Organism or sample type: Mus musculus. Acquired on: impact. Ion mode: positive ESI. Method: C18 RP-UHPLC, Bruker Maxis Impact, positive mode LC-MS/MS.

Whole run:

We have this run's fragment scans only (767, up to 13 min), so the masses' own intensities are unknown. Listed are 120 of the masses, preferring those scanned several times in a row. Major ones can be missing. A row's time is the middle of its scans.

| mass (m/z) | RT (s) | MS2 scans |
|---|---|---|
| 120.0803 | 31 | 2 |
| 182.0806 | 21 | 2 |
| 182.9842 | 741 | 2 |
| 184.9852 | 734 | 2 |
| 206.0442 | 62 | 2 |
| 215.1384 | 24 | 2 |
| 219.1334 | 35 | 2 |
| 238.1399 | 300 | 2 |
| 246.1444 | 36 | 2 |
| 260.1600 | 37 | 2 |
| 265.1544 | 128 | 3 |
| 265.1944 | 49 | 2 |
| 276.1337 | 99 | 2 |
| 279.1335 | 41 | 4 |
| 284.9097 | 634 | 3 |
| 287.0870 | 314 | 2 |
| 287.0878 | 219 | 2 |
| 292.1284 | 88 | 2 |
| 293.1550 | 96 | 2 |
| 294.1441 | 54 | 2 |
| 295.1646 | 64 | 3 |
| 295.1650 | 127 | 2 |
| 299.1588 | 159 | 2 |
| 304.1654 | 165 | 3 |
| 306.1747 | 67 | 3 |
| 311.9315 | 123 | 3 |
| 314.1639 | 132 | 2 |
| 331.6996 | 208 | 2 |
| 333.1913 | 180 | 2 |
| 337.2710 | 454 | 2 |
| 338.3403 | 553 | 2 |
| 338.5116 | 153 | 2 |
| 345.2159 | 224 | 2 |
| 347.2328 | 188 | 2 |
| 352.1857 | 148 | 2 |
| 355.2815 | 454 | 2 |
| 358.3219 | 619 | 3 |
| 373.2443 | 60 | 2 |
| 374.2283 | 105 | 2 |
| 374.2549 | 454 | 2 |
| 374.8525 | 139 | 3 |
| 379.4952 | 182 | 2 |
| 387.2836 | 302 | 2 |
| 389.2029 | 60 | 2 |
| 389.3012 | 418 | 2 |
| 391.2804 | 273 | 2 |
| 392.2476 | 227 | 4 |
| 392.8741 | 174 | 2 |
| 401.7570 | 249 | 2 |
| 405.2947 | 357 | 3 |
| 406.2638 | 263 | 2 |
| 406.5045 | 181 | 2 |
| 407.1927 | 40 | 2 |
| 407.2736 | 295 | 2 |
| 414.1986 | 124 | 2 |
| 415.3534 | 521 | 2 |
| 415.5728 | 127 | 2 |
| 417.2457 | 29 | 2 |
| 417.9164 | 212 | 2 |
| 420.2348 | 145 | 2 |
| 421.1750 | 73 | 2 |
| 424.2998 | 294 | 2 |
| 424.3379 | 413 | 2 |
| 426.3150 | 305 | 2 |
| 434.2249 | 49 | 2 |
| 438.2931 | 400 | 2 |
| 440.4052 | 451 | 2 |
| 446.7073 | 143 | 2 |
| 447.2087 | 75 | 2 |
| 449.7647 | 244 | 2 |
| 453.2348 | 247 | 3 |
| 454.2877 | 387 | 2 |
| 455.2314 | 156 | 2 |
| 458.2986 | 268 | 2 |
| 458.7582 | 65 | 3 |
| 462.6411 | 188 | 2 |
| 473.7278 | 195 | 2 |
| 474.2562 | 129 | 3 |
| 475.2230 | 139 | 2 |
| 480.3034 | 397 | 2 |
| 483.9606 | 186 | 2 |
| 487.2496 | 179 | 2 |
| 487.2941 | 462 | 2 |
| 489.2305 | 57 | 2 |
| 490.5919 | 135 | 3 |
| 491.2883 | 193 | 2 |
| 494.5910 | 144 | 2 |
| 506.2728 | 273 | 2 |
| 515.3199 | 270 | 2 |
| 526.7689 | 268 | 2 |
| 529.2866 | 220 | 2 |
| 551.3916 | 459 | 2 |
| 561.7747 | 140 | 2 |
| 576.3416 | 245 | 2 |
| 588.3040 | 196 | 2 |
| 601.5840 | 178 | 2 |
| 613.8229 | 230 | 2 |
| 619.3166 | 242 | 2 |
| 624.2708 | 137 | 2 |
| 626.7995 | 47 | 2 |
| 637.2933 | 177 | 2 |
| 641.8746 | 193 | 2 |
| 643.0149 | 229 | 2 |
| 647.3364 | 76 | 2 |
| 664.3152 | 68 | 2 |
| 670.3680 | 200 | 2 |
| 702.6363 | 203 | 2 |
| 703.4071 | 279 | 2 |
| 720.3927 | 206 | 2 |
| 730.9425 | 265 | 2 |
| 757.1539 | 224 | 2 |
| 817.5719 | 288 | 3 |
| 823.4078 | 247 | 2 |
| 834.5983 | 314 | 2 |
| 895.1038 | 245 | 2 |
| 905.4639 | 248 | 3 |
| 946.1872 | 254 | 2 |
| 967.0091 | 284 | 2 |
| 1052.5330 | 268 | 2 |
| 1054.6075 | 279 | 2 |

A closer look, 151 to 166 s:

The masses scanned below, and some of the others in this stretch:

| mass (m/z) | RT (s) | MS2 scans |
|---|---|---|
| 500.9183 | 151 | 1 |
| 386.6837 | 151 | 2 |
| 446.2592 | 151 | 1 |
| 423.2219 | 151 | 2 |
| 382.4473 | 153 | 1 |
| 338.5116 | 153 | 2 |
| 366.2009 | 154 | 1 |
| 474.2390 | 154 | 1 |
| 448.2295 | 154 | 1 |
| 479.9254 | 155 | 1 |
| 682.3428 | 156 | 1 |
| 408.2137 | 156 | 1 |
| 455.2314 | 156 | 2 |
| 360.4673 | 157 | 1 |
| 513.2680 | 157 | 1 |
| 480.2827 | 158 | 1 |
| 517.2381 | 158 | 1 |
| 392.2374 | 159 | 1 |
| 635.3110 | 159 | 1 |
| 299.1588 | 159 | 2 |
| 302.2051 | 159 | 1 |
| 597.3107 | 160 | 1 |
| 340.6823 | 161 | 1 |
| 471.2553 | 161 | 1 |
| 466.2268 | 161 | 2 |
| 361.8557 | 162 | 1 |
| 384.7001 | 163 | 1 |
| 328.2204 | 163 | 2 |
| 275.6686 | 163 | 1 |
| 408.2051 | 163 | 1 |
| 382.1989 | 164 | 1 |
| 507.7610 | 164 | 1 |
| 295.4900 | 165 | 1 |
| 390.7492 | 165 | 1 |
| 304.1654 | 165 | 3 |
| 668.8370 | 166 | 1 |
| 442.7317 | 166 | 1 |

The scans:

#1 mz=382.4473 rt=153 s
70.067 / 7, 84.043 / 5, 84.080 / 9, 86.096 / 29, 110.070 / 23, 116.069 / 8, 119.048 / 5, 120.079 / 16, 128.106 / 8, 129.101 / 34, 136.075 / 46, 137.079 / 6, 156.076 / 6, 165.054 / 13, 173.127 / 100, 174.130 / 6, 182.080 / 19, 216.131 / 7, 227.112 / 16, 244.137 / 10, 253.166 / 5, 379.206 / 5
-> Fragments with one fitting formula: 116.069 C5H10NO2+, 86.096 C5H12N+, 84.080 C5H10N+. Often a marker: 86.096 (leucine or isoleucine immonium); isomers are possible.

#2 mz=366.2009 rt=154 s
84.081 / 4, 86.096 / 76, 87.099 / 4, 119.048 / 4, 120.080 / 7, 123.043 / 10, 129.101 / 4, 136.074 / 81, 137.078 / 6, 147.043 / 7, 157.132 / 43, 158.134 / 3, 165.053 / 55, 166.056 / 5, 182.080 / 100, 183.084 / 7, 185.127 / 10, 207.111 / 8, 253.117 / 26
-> Likely formula C18H27N3O5 ([M+H]+, ion C18H28N3O5+).
Structure candidates for C18H27N3O5 [M+H]+, most likely first: Ile-Ala-Tyr, CCC(C)C(N)C(=O)NC(C)C(=O)NC(Cc1ccc(O)cc1)C(=O)O 7% | Leu-Ala-Tyr, CC(C)CC(N)C(=O)NC(C)C(=O)NC(Cc1ccc(O)cc1)C(=O)O 6% | something else 87%
Peak formulas, by exact mass: 86.096 = C5H12N+ | 119.048 = C8H7O+ | 123.043 = C7H7O2+ | 136.074 = C8H10NO+ | 147.043 = C9H7O2+ | 157.132 = C8H17N2O+ | 165.053 = C9H9O3+ | 182.080 = C9H12NO3+ (C9H16N2O2 lost) | 185.127 = C9H17N2O2+ (C9H11NO3 lost) | 207.111 = C11H15N2O2+ (C7H13NO3 lost) | 253.117 = C12H17N2O4+ (C6H11NO lost)

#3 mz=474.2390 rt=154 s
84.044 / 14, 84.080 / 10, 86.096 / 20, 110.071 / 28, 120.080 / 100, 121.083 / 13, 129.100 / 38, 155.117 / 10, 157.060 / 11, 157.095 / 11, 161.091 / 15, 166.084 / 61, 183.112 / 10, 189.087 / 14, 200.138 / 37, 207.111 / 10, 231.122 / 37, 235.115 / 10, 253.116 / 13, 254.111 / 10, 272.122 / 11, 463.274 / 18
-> Fragments with one fitting formula: 86.096 C5H12N+, 84.080 C5H10N+, 84.044 C4H6NO+. Often a marker: 86.096 (leucine or isoleucine immonium); isomers are possible.

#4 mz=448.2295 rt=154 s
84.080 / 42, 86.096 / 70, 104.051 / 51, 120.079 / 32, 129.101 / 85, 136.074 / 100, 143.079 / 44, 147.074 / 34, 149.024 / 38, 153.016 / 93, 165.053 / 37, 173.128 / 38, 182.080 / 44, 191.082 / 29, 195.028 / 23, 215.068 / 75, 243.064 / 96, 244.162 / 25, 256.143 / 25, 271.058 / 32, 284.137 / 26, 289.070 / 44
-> Fragments with one fitting formula: 86.096 C5H12N+, 84.080 C5H10N+. Often a marker: 86.096 (leucine or isoleucine immonium), 84.080 (lysine or pipecolate immonium); isomers are possible.

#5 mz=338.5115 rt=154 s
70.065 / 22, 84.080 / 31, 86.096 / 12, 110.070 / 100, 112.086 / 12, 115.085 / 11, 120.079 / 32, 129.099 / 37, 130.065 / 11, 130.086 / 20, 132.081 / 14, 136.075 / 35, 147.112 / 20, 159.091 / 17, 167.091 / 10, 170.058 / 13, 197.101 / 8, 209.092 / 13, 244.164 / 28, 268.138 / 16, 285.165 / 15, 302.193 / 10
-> Fragments with one fitting formula: 132.081 C9H10N+, 130.065 C9H8N+, 115.085 C5H11N2O+, 86.096 C5H12N+, 84.080 C5H10N+, 70.065 C4H8N+. Often a marker: 84.080 (lysine or pipecolate immonium), 70.065 (proline immonium); isomers are possible.

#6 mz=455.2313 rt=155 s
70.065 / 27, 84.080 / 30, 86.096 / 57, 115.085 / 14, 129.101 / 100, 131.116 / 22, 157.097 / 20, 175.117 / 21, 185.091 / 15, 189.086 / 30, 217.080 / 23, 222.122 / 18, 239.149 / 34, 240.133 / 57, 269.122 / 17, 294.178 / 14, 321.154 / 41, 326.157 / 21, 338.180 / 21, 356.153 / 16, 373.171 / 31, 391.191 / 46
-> Fragments with one fitting formula: 115.085 C5H11N2O+, 86.096 C5H12N+, 84.080 C5H10N+, 70.065 C4H8N+. Often a marker: 86.096 (leucine or isoleucine immonium), 84.080 (lysine or pipecolate immonium), 70.065 (proline immonium); isomers are possible.

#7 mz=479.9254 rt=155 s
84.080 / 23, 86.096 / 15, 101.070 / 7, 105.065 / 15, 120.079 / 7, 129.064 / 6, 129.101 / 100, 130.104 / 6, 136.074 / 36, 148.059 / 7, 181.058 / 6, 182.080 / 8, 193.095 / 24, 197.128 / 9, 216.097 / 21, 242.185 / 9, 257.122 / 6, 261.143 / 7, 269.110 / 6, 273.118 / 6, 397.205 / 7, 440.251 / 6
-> Fragments with one fitting formula: 101.070 C4H9N2O+, 86.096 C5H12N+, 84.080 C5H10N+. Often a marker: 84.080 (lysine or pipecolate immonium); isomers are possible.

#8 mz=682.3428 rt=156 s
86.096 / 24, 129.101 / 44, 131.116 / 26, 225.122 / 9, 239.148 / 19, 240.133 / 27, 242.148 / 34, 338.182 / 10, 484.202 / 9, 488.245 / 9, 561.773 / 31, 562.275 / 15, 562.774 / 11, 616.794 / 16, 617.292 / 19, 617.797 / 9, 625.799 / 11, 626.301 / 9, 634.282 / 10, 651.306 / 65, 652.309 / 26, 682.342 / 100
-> Fragments with one fitting formula: 86.096 C5H12N+. Often a marker: 86.096 (leucine or isoleucine immonium); isomers are possible.

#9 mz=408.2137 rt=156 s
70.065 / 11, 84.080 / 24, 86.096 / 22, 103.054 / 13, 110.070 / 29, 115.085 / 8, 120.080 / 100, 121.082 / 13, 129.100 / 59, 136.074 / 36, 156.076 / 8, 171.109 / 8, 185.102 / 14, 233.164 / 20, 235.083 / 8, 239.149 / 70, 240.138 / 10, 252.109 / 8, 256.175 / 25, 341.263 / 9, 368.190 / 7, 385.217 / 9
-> Fragments with one fitting formula: 115.085 C5H11N2O+, 103.054 C8H7+, 86.096 C5H12N+, 84.080 C5H10N+, 70.065 C4H8N+. Often a marker: 86.096 (leucine or isoleucine immonium), 84.080 (lysine or pipecolate immonium); isomers are possible. Formula candidates: C21H26N7O2+ 0.08.

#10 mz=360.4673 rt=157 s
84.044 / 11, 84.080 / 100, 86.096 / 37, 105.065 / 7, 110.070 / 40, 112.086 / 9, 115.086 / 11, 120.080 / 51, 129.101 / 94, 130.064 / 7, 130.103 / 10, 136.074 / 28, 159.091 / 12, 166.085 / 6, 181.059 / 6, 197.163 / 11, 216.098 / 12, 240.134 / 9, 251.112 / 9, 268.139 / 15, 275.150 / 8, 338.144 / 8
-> Fragments with one fitting formula: 130.064 C9H8N+, 115.086 C5H11N2O+, 86.096 C5H12N+, 84.080 C5H10N+, 84.044 C4H6NO+. Often a marker: 86.096 (leucine or isoleucine immonium), 84.080 (lysine or pipecolate immonium); isomers are possible.

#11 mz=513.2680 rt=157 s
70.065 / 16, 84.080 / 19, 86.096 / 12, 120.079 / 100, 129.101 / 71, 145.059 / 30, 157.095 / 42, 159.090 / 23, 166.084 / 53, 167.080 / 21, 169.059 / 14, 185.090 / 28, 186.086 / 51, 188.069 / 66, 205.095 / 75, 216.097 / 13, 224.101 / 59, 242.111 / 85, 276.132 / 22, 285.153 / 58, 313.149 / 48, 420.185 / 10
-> Fragments with one fitting formula: 145.059 C5H9N2O3+, 86.096 C5H12N+, 84.080 C5H10N+, 70.065 C4H8N+. Often a marker: 84.080 (lysine or pipecolate immonium), 70.065 (proline immonium); isomers are possible.

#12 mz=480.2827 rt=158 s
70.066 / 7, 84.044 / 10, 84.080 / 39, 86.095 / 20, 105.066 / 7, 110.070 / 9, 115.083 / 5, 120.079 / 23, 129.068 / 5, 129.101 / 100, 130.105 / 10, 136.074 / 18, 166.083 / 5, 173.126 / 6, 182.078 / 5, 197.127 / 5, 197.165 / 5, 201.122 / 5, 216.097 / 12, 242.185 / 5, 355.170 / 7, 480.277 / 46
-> Fragments with one fitting formula: 86.095 C5H12N+, 84.080 C5H10N+, 70.066 C4H8N+. Often a marker: 86.095 (leucine or isoleucine immonium), 84.080 (lysine or pipecolate immonium); isomers are possible.

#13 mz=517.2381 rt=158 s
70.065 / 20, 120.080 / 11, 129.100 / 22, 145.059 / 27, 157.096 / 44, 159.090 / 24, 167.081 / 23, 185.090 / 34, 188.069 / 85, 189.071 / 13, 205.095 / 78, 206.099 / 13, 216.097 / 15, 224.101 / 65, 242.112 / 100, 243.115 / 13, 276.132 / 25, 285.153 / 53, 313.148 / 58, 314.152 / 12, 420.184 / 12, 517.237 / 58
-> Likely formula C24H32N6O7 ([M+H]+, ion C24H33N6O7+). Class: Polypeptides. A better scan would help confirm this.
Structure candidates for C24H32N6O7 [M+H]+, most likely first: CC(NC(=O)CNC(=O)C(CO)NC(=O)C1CCCN1)C(=O)NC(Cc1c[nH]c2ccccc12)C(=O)O (in silico) 21% | something else 79%
Peak formulas, by exact mass: 70.065 = C4H8N+ | 145.059 = C5H9N2O3+ | 157.096 = C7H13N2O2+ | 159.090 = C10H11N2+ | 167.081 = C8H11N2O2+ | 188.069 = C11H10NO2+ | 205.095 = C11H13N2O2+ | 216.097 = C8H14N3O4+ | 224.101 = C10H14N3O3+ | 242.112 = C10H16N3O4+ | 276.132 = C14H18N3O3+ | 313.148 = C13H21N4O5+ | 420.184 = C19H26N5O6+ (C5H7NO lost) | 517.237 = C24H33N6O7+ (precursor)

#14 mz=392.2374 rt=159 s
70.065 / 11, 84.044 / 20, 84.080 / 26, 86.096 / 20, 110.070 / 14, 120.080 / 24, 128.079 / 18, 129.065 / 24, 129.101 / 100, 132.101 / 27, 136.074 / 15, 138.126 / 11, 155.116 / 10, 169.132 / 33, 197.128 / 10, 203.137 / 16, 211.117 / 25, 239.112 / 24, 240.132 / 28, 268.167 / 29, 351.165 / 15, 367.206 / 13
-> Fragments with one fitting formula: 86.096 C5H12N+, 84.080 C5H10N+, 70.065 C4H8N+. Often a marker: 86.096 (leucine or isoleucine immonium), 84.080 (lysine or pipecolate immonium); isomers are possible.

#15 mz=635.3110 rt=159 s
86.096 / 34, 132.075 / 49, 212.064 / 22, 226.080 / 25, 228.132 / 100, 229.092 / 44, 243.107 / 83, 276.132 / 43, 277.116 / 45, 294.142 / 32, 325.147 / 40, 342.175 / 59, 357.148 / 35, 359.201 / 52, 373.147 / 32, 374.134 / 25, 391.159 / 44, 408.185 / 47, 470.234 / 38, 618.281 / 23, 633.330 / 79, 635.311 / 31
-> Likely formula C28H42N8O9 ([M+H]+, ion C28H43N8O9+). A better scan would help confirm this.
Structure candidates for C28H42N8O9 [M+H]+, most likely first: CCC(C)C(N)C(=O)NC(CC(N)=O)C(=O)NC(CC(N)=O)C(=O)NC(CCC(N)=O)C(=O)NC(Cc1ccccc1)C(=O)O (in silico) 14% | something else 86%
Peak formulas, by exact mass: 86.096 = C5H12N+ | 212.064 = C8H10N3O4+ | 226.080 = C9H12N3O4+ | 276.132 = C14H18N3O3+ | 374.134 = C18H20N3O6+ | 391.159 = C18H23N4O6+ | 618.281 = C28H40N7O9+ (NH3 lost) | 635.311 = C28H43N8O9+ (precursor)

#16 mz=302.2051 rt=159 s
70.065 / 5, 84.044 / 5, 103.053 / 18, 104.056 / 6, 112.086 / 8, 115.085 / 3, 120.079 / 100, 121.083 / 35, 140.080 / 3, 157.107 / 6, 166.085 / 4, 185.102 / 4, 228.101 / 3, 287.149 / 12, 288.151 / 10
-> Best ion formula, uncertain: C14H28N3O4+. A better scan would help confirm this.
Structure candidates for C14H27N3O4 [M+H]+, most likely first: Ala-Leu-Val, CC(C)CC(NC(=O)C(C)N)C(=O)NC(C(=O)O)C(C)C 7% | Ala-Ile-Val, CCC(C)C(NC(=O)C(C)N)C(=O)NC(C(=O)O)C(C)C 6% | something else 87%
Peak formulas, by exact mass: 70.065 = C4H8N+ | 84.044 = C4H6NO+ | 103.053 = C8H7+ | 112.086 = C5H10N3+ (C9H18O4 lost)

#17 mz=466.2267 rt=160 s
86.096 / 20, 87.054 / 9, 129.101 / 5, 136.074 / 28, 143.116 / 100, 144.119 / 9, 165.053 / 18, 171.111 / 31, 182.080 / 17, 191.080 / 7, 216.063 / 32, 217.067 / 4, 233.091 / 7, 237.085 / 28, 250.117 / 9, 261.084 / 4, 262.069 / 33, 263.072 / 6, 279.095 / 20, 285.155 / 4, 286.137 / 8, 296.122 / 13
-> Likely formula C21H31N5O7 ([M+H]+, ion C21H32N5O7+). A better scan would help confirm this.
Structure candidates for C21H31N5O7 [M+H]+, most likely first: CC(C)CC(NC(=O)CN)C(=O)NC(CC(N)=O)C(=O)NC(Cc1ccc(O)cc1)C(=O)O (in silico) 14% | CCC(C)C(NC(=O)CN)C(=O)NC(CC(N)=O)C(=O)NC(Cc1ccc(O)cc1)C(=O)O (in silico) 3% | something else 83%
Peak formulas, by exact mass: 86.096 = C5H12N+ | 87.054 = C3H7N2O+ | 136.074 = C8H10NO+ | 143.116 = C7H15N2O+ | 165.053 = C9H9O3+ | 171.111 = C8H15N2O2+ | 182.080 = C9H12NO3+ | 191.080 = C10H11N2O2+ | 216.063 = C12H10NO3+ | 233.091 = C12H13N2O3+ | 237.085 = C11H13N2O4+ | 250.117 = C12H16N3O3+ | 262.069 = C13H12NO5+ | 279.095 = C13H15N2O5+ (C8H17N3O2 lost) | 285.155 = C12H21N4O4+ (C9H11NO3 lost) | 286.137 = C12H20N3O5+ (C9H12N2O2 lost) | 296.122 = C13H18N3O5+ (C8H14N2O2 lost)

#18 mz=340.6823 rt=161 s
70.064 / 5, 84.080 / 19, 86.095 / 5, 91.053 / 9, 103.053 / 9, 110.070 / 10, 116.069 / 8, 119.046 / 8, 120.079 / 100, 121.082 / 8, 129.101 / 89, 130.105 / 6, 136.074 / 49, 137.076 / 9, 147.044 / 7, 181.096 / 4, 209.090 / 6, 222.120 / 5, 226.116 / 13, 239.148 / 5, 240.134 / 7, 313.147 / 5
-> Fragments with one fitting formula: 116.069 C5H10NO2+, 84.080 C5H10N+. Often a marker: 84.080 (lysine or pipecolate immonium); isomers are possible.

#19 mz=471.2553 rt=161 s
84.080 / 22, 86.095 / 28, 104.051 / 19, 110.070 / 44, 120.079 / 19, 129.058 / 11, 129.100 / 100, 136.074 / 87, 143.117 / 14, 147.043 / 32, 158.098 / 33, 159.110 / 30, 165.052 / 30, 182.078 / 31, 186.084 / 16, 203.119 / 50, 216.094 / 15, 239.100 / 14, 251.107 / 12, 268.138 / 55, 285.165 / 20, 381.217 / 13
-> Fragments with one fitting formula: 86.095 C5H12N+, 84.080 C5H10N+. Often a marker: 86.095 (leucine or isoleucine immonium), 84.080 (lysine or pipecolate immonium); isomers are possible.

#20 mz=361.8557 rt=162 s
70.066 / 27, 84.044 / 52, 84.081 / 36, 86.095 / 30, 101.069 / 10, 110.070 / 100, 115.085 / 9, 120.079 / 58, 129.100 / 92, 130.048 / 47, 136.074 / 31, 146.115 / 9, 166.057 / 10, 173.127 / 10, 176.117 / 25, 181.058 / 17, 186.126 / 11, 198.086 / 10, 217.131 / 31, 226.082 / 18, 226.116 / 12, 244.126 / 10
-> Fragments with one fitting formula: 115.085 C5H11N2O+, 86.095 C5H12N+, 84.081 C5H10N+, 70.066 C4H8N+. Often a marker: 86.095 (leucine or isoleucine immonium), 84.081 (lysine or pipecolate immonium), 70.066 (proline immonium); isomers are possible.

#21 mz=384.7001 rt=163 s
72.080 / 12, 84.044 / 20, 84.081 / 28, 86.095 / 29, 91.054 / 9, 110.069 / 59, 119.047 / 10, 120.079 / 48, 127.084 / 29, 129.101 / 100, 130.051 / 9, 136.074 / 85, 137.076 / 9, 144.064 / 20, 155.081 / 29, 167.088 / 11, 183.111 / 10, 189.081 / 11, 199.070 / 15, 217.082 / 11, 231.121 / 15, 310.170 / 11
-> Fragments with one fitting formula: 91.054 C7H7+, 86.095 C5H12N+, 84.081 C5H10N+, 72.080 C4H10N+. Often a marker: 86.095 (leucine or isoleucine immonium), 84.081 (lysine or pipecolate immonium); isomers are possible.

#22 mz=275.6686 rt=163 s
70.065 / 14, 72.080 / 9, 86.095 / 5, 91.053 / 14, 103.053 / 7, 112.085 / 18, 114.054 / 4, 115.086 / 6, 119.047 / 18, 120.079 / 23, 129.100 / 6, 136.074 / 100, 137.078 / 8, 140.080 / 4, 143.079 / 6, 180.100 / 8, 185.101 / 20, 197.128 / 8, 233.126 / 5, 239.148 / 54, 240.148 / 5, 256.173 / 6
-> Fragments with one fitting formula: 72.080 C4H10N+, 70.065 C4H8N+.

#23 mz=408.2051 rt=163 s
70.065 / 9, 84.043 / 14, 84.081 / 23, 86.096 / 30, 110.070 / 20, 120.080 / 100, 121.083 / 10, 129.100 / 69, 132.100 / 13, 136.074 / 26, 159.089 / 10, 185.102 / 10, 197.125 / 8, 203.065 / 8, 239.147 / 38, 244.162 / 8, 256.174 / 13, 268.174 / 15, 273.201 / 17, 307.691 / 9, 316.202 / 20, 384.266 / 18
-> Fragments with one fitting formula: 86.096 C5H12N+, 84.081 C5H10N+, 70.065 C4H8N+. Often a marker: 86.096 (leucine or isoleucine immonium), 84.081 (lysine or pipecolate immonium); isomers are possible.

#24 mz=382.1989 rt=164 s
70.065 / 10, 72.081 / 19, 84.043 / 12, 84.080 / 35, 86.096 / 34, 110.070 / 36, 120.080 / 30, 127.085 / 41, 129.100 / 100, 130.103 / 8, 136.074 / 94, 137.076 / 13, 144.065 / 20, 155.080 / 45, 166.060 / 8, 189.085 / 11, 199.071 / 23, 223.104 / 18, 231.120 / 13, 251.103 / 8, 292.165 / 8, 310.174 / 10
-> Likely formula C18H27N3O6 ([M+H]+, ion C18H28N3O6+). A better scan would help confirm this.
Peak formulas, by exact mass: 70.065 = C4H8N+ | 72.081 = C4H10N+ | 84.043 = C4H6NO+ | 84.080 = C5H10N+ | 86.096 = C5H12N+ | 110.070 = C5H8N3+ | 127.085 = C6H11N2O+ | 136.074 = C8H10NO+ | 144.065 = C6H10NO3+ | 155.080 = C7H11N2O2+ | 166.060 = C7H8N3O2+ | 189.085 = C7H13N2O4+ (C11H15NO2 lost) | 199.071 = C8H11N2O4+ (C10H17NO2 lost) | 251.103 = C12H15N2O4+ (C6H13NO2 lost) | 292.165 = C15H22N3O3+ (C3H6O3 lost) | 310.174 = C15H24N3O4+ (C3H4O2 lost)

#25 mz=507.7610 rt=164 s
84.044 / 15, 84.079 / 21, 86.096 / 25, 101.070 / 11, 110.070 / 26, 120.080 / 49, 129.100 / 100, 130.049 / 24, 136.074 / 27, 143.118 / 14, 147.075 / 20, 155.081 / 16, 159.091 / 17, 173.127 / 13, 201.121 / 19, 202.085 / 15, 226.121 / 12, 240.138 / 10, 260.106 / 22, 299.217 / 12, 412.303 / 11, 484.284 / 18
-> Fragments with one fitting formula: 147.075 C5H11N2O3+, 143.118 C7H15N2O+, 130.049 C5H8NO3+, 101.070 C4H9N2O+, 86.096 C5H12N+, 84.079 C5H10N+, 84.044 C4H6NO+. Often a marker: 86.096 (leucine or isoleucine immonium), 84.079 (lysine or pipecolate immonium), 84.044 (glutamate or glutamine fragment); isomers are possible.

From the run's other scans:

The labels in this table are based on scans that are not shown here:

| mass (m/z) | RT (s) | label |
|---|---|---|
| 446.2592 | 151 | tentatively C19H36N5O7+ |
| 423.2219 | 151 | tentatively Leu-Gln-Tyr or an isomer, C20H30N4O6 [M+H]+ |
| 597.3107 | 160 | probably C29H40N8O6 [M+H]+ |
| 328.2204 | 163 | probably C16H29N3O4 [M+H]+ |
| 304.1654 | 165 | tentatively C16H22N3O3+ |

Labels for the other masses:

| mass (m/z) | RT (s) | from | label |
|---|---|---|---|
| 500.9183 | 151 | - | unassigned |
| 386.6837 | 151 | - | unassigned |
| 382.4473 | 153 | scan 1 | unassigned |
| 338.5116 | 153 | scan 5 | unassigned |
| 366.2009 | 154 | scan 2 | probably C18H27N3O5 [M+H]+ |
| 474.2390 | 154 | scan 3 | unassigned |
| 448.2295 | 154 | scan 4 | unassigned |
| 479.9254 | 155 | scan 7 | unassigned |
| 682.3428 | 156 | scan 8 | unassigned |
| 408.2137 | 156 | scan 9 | unassigned |
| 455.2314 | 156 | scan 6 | unassigned |
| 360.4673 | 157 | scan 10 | unassigned |
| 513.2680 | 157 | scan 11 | unassigned |
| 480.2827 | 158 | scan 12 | unassigned |
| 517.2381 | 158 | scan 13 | probably C24H32N6O7 [M+H]+ |
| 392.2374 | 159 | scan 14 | unassigned |
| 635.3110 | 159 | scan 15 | probably C28H42N8O9 [M+H]+ |
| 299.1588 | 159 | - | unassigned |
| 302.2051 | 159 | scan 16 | tentatively C14H28N3O4+ |
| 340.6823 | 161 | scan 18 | unassigned |
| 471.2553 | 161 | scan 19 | unassigned |
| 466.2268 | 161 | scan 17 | probably C21H31N5O7 [M+H]+ |
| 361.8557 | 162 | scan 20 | unassigned |
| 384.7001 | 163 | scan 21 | unassigned |
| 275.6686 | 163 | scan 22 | unassigned |
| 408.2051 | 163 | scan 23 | unassigned |
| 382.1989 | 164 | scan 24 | probably C18H27N3O6 [M+H]+ |
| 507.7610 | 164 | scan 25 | unassigned |
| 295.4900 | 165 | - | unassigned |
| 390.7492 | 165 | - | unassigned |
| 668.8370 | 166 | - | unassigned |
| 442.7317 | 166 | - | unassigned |